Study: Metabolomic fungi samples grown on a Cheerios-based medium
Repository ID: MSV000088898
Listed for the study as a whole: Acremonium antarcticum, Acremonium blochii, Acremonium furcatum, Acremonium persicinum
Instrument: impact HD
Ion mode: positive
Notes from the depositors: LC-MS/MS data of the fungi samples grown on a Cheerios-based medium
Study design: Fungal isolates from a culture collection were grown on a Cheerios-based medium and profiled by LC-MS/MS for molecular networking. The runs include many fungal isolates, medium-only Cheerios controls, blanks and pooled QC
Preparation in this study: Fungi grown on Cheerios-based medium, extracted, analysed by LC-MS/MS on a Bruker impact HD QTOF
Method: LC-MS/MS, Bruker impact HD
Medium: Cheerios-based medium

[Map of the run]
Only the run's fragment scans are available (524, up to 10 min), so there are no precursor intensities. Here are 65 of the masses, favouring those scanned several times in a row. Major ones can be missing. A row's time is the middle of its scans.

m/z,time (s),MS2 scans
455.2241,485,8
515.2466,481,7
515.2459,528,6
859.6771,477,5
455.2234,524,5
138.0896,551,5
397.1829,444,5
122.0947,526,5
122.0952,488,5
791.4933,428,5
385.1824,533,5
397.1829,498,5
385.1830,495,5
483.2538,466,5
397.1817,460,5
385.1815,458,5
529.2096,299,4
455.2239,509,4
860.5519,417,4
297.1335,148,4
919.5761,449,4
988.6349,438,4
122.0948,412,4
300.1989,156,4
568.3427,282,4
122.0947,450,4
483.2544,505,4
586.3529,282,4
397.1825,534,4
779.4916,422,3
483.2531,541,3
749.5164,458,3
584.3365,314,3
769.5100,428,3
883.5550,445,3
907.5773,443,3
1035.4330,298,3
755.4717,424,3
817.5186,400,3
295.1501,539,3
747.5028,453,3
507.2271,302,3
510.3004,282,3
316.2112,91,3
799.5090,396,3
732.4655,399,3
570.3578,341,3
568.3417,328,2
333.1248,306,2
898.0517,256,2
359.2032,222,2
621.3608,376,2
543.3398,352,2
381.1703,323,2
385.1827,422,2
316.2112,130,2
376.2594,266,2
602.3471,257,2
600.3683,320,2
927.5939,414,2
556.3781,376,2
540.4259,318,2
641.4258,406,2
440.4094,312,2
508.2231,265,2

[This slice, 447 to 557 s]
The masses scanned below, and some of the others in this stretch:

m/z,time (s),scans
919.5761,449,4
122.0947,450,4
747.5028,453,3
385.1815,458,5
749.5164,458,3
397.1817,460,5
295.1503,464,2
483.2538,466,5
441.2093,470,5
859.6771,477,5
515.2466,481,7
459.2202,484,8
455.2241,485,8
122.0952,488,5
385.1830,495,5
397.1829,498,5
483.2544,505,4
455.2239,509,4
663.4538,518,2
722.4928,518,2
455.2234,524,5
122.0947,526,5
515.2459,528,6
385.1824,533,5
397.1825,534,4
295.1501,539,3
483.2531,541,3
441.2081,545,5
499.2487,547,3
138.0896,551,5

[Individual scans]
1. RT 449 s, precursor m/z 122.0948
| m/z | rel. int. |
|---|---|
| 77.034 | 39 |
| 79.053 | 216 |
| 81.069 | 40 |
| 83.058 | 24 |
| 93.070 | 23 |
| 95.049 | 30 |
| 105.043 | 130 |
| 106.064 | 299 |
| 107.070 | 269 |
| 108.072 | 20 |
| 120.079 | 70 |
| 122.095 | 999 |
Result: Likely formula C8H11N ([M+H]+, ion C8H12N+).
Structure candidates for C8H11N [M+H]+, most likely first: 2,4,6-Trimethylpyridine, Cc1cc(C)nc(C)c1: 0.21 | 3,5-Xylidine, Cc1cc(C)cc(N)c1: 0.04 | 2,3-Xylidine, Cc1cccc(N)c1C: 0.03 | 2,4-Dimethylaniline, Cc1ccc(N)c(C)c1: 0.03 | other: 0.69
Assigned peaks: 122.095 = C8H12N+ (precursor) | 106.064 = C7H8N+ (CH4 lost) | 93.070 = C7H9+ (CH3N lost) | 81.069 = C6H9+ (C2H3N lost) | 79.053 = C6H7+ (C2H5N lost)

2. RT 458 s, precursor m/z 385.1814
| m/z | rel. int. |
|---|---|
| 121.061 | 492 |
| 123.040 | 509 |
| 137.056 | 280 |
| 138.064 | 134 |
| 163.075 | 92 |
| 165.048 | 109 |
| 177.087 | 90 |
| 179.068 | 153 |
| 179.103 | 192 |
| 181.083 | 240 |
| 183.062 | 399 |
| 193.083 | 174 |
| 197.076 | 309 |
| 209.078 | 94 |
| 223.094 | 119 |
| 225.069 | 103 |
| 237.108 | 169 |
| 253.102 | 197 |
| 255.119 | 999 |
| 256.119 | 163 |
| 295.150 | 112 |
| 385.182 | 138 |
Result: Ion formula probably C17H30NaO8+.
Assigned peaks: 385.182 = C17H30NaO8+ (precursor) | 253.102 = C11H18NaO5+ | 223.094 = C10H16NaO4+ | 197.076 = C8H14NaO4+ | 183.062 = C7H12NaO4+ | 179.103 = C9H16NaO2+ | 177.087 = C9H14NaO2+ | 163.075 = C10H11O2+ | 137.056 = C6H10NaO2+ | 121.061 = C6H10NaO+

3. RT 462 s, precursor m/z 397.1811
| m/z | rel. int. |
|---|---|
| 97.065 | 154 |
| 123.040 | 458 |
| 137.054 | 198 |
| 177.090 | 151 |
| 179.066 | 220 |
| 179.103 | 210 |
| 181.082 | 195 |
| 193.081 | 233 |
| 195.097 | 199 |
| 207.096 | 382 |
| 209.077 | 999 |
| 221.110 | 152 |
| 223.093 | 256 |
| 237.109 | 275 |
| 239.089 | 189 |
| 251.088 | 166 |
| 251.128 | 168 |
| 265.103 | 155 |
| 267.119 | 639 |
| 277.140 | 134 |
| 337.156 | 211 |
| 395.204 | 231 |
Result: Likely formula C18H30O8 ([M+Na]+, ion C18H30NaO8+). This scan alone may not settle the call.
Assigned peaks: 265.103 = C12H18NaO5+ | 251.128 = C14H19O4+ | 251.088 = C11H16NaO5+ | 239.089 = C12H15O5+ | 207.096 = C10H16NaO3+ | 195.097 = C9H16NaO3+ | 193.081 = C9H14NaO3+ | 179.103 = C9H16NaO2+ | 179.066 = C8H12NaO3+ | 177.090 = C11H13O2+ | 97.065 = C6H9O+

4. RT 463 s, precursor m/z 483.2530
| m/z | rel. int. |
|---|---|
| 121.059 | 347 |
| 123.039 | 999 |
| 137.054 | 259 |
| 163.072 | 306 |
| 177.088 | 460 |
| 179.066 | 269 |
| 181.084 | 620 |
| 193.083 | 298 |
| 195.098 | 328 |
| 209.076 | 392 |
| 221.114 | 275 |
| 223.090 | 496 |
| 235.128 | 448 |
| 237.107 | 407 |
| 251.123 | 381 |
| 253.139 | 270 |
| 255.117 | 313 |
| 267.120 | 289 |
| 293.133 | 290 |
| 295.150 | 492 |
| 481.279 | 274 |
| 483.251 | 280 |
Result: Ion formula probably C23H40NaO9+. This scan alone may not settle the call.
Assigned peaks: 483.251 = C23H40NaO9+ (precursor) | 293.133 = C14H22NaO5+ | 253.139 = C12H22NaO4+ | 251.123 = C12H20NaO4+ | 235.128 = C12H20NaO3+ | 223.090 = C10H16NaO4+ | 221.114 = C11H18NaO3+ | 195.098 = C9H16NaO3+ | 193.083 = C9H14NaO3+ | 179.066 = C8H12NaO3+ | 177.088 = C9H14NaO2+ | 163.072 = C8H12NaO2+

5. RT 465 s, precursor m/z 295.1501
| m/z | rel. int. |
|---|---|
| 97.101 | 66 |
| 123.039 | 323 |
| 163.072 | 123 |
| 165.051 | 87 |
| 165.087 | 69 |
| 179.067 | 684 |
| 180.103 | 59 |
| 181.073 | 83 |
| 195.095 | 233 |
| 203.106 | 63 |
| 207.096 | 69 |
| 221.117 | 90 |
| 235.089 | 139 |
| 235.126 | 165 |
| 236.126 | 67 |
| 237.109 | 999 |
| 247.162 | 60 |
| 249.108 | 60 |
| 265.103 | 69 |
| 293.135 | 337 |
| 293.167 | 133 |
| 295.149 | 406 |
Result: Ion formula probably C14H24NaO5+.
Structure candidates for C14H24O5 [M+Na]+, most likely first: 1,2-bis[(4S)-2,2-dimethyl-1,3-dioxolan-4-yl]but-3-en-2-ol, C=CC(O)(CC1COC(C)(C)O1)C1COC(C)(C)O1: 0.16 | other: 0.84
Assigned peaks: 295.149 = C14H24NaO5+ (precursor) | 265.103 = C12H18NaO5+ (C2H6 lost) | 249.108 = C12H18NaO4+ (C2H6O lost) | 221.117 = C13H17O3+ | 207.096 = C10H16NaO3+ (C4H8O2 lost) | 203.106 = C13H15O2+ | 179.067 = C8H12NaO3+ | 165.087 = C8H14NaO2+ | 165.051 = C7H10NaO3+ | 163.072 = C8H12NaO2+ | 97.101 = C7H13+

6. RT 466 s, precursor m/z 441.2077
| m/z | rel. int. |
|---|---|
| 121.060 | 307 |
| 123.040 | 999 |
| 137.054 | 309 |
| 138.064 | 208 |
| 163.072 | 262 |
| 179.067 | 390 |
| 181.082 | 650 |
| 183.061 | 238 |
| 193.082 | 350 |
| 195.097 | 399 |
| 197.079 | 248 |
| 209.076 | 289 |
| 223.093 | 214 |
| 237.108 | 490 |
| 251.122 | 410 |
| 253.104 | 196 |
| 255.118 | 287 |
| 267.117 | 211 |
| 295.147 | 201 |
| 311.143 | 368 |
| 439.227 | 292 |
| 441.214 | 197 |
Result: Likely formula C20H34O9 ([M+Na]+, ion C20H34NaO9+). This scan alone may not settle the call.
Assigned peaks: 311.143 = C14H24NaO6+ | 267.117 = C12H20NaO5+ | 255.118 = C11H20NaO5+ | 251.122 = C12H20NaO4+ | 197.079 = C10H13O4+ | 195.097 = C9H16NaO3+ | 193.082 = C9H14NaO3+ | 183.061 = C7H12NaO4+ | 179.067 = C8H12NaO3+ | 163.072 = C8H12NaO2+

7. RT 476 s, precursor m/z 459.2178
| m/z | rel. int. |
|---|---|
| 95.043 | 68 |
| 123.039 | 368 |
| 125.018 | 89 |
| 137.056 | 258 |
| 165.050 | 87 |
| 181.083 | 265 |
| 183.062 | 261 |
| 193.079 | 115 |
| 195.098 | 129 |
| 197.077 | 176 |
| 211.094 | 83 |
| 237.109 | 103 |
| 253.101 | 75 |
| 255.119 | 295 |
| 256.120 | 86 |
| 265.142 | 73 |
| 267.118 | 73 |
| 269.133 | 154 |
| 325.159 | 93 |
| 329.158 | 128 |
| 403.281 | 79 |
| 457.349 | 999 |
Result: Probably not a sample metabolite as such: magnesium adduct ion, MgC16H38N3O8Cl+.

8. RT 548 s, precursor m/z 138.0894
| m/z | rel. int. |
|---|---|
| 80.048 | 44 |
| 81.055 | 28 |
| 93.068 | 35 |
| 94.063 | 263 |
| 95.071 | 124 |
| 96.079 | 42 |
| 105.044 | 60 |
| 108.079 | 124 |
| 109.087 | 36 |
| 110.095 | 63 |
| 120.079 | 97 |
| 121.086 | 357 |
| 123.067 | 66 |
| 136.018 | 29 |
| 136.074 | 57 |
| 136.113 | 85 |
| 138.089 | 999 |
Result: Likely formula C8H11NO ([M+H]+, ion C8H12NO+).

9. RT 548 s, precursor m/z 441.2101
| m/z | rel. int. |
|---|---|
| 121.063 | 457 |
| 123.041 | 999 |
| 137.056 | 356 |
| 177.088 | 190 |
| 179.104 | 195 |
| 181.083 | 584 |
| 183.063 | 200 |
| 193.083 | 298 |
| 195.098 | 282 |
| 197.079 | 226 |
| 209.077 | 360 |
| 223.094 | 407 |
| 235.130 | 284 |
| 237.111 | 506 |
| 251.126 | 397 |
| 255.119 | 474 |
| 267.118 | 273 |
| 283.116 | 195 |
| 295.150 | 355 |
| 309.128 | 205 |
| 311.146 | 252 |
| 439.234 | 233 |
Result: Likely formula C20H34O9 ([M+Na]+, ion C20H34NaO9+). This scan alone may not settle the call.
Assigned peaks: 309.128 = C14H22NaO6+ | 295.150 = C14H24NaO5+ | 283.116 = C14H19O6+ | 267.118 = C12H20NaO5+ | 251.126 = C14H19O4+ | 197.079 = C10H13O4+ | 193.083 = C9H14NaO3+ | 177.088 = C9H14NaO2+ | 137.056 = C6H10NaO2+ | 121.063 = C8H9O+

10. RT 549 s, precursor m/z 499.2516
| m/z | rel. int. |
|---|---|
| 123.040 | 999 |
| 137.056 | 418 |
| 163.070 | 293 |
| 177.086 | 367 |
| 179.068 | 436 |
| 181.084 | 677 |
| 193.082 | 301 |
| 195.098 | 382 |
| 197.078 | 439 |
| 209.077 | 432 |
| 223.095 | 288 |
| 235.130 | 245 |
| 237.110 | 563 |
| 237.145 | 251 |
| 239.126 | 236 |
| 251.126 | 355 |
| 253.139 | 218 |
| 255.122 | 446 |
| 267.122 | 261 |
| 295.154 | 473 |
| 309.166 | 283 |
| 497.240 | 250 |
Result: Ion formula probably C23H40NaO10+. This scan alone may not settle the call.
Assigned peaks: 295.154 = C16H23O5+ | 267.122 = C14H19O5+ | 255.122 = C13H19O5+ | 253.139 = C12H22NaO4+ | 251.126 = C14H19O4+ | 239.126 = C13H19O4+ | 223.095 = C12H15O4+ | 195.098 = C9H16NaO3+ | 193.082 = C9H14NaO3+ | 177.086 = C9H14NaO2+ | 137.056 = C6H10NaO2+

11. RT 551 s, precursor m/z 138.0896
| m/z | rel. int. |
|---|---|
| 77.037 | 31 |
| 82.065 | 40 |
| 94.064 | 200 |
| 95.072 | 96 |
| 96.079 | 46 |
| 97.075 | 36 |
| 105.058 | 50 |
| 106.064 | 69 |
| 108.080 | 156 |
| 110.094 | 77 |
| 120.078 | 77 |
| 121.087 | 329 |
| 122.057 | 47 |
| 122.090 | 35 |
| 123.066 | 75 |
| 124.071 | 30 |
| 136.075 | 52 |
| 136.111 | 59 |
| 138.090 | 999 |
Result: Likely formula C8H11NO ([M+H]+, ion C8H12NO+).
Structure candidates for C8H11NO [M+H]+, most likely first: 2-Methoxy-5-methylaniline, COc1ccc(C)cc1N: 0.07 | 1,2,3,4,5,6-hexahydro-7H-cyclopenta[b]pyridin-7-one, O=C1CCC2=C1NCCC2: 0.04 | other: 0.89
Assigned peaks: 138.090 = C8H12NO+ (precursor) | 108.080 = C7H10N+ (CH2O lost) | 106.064 = C7H8N+ (CH4O lost) | 96.079 = C6H10N+ (C2H2O lost) | 94.064 = C6H8N+ (C2H4O lost) | 82.065 = C5H8N+ (C3H4O lost) | 77.037 = C6H5+ (C2H7NO lost)

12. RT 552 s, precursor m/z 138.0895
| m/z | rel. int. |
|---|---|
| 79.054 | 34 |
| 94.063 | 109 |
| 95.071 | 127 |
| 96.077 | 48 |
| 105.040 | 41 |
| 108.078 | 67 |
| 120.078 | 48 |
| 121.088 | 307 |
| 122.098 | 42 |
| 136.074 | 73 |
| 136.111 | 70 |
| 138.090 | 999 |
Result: Likely formula C8H11NO ([M+H]+, ion C8H12NO+).
Assigned peaks: 138.090 = C8H12NO+ (precursor) | 94.063 = C6H8N+ (C2H4O lost) | 79.054 = C6H7+ (C2H5NO lost)

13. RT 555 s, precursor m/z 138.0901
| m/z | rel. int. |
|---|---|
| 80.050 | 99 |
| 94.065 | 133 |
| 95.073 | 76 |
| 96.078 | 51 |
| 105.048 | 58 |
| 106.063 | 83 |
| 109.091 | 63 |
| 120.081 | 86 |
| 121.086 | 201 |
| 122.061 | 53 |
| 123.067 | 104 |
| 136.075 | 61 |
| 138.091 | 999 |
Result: Likely formula C8H11NO ([M+H]+, ion C8H12NO+). This scan alone may not settle the call.
Assigned peaks: 138.091 = C8H12NO+ (precursor) | 120.081 = C8H10N+ (H2O lost) | 106.063 = C7H8N+ (CH4O lost) | 94.065 = C6H8N+ (C2H4O lost) | 80.050 = C5H6N+ (C3H6O lost)

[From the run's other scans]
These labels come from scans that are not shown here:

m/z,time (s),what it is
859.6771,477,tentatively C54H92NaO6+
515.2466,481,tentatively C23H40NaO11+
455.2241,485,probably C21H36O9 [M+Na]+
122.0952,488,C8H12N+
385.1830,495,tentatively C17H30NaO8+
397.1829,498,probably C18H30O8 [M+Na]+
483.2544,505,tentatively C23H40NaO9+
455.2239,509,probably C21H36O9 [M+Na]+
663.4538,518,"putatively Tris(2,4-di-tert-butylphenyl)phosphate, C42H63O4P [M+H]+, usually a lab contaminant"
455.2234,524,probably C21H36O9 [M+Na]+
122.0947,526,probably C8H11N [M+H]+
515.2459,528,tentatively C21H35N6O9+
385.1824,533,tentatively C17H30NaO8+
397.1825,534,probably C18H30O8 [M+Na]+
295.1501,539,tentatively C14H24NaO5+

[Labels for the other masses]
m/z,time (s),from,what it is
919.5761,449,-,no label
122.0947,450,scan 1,probably C8H11N [M+H]+
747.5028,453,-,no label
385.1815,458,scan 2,tentatively C17H30NaO8+
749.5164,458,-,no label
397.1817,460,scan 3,probably C18H30O8 [M+Na]+
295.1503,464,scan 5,tentatively C14H24NaO5+
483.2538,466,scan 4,tentatively C23H40NaO9+
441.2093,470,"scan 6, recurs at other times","probably C20H34O9 [M+Na]+ (perhaps background, or a peak's tail)"
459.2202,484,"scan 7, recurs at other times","probably a magnesium adduct ion (perhaps background, or a peak's tail)"
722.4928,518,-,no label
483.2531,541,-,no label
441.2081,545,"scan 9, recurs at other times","probably C20H34O9 [M+Na]+ (perhaps background, or a peak's tail)"
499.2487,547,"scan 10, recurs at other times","tentatively C23H40NaO10+ (perhaps background, or a peak's tail)"
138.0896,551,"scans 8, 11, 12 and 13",probably C8H11NO [M+H]+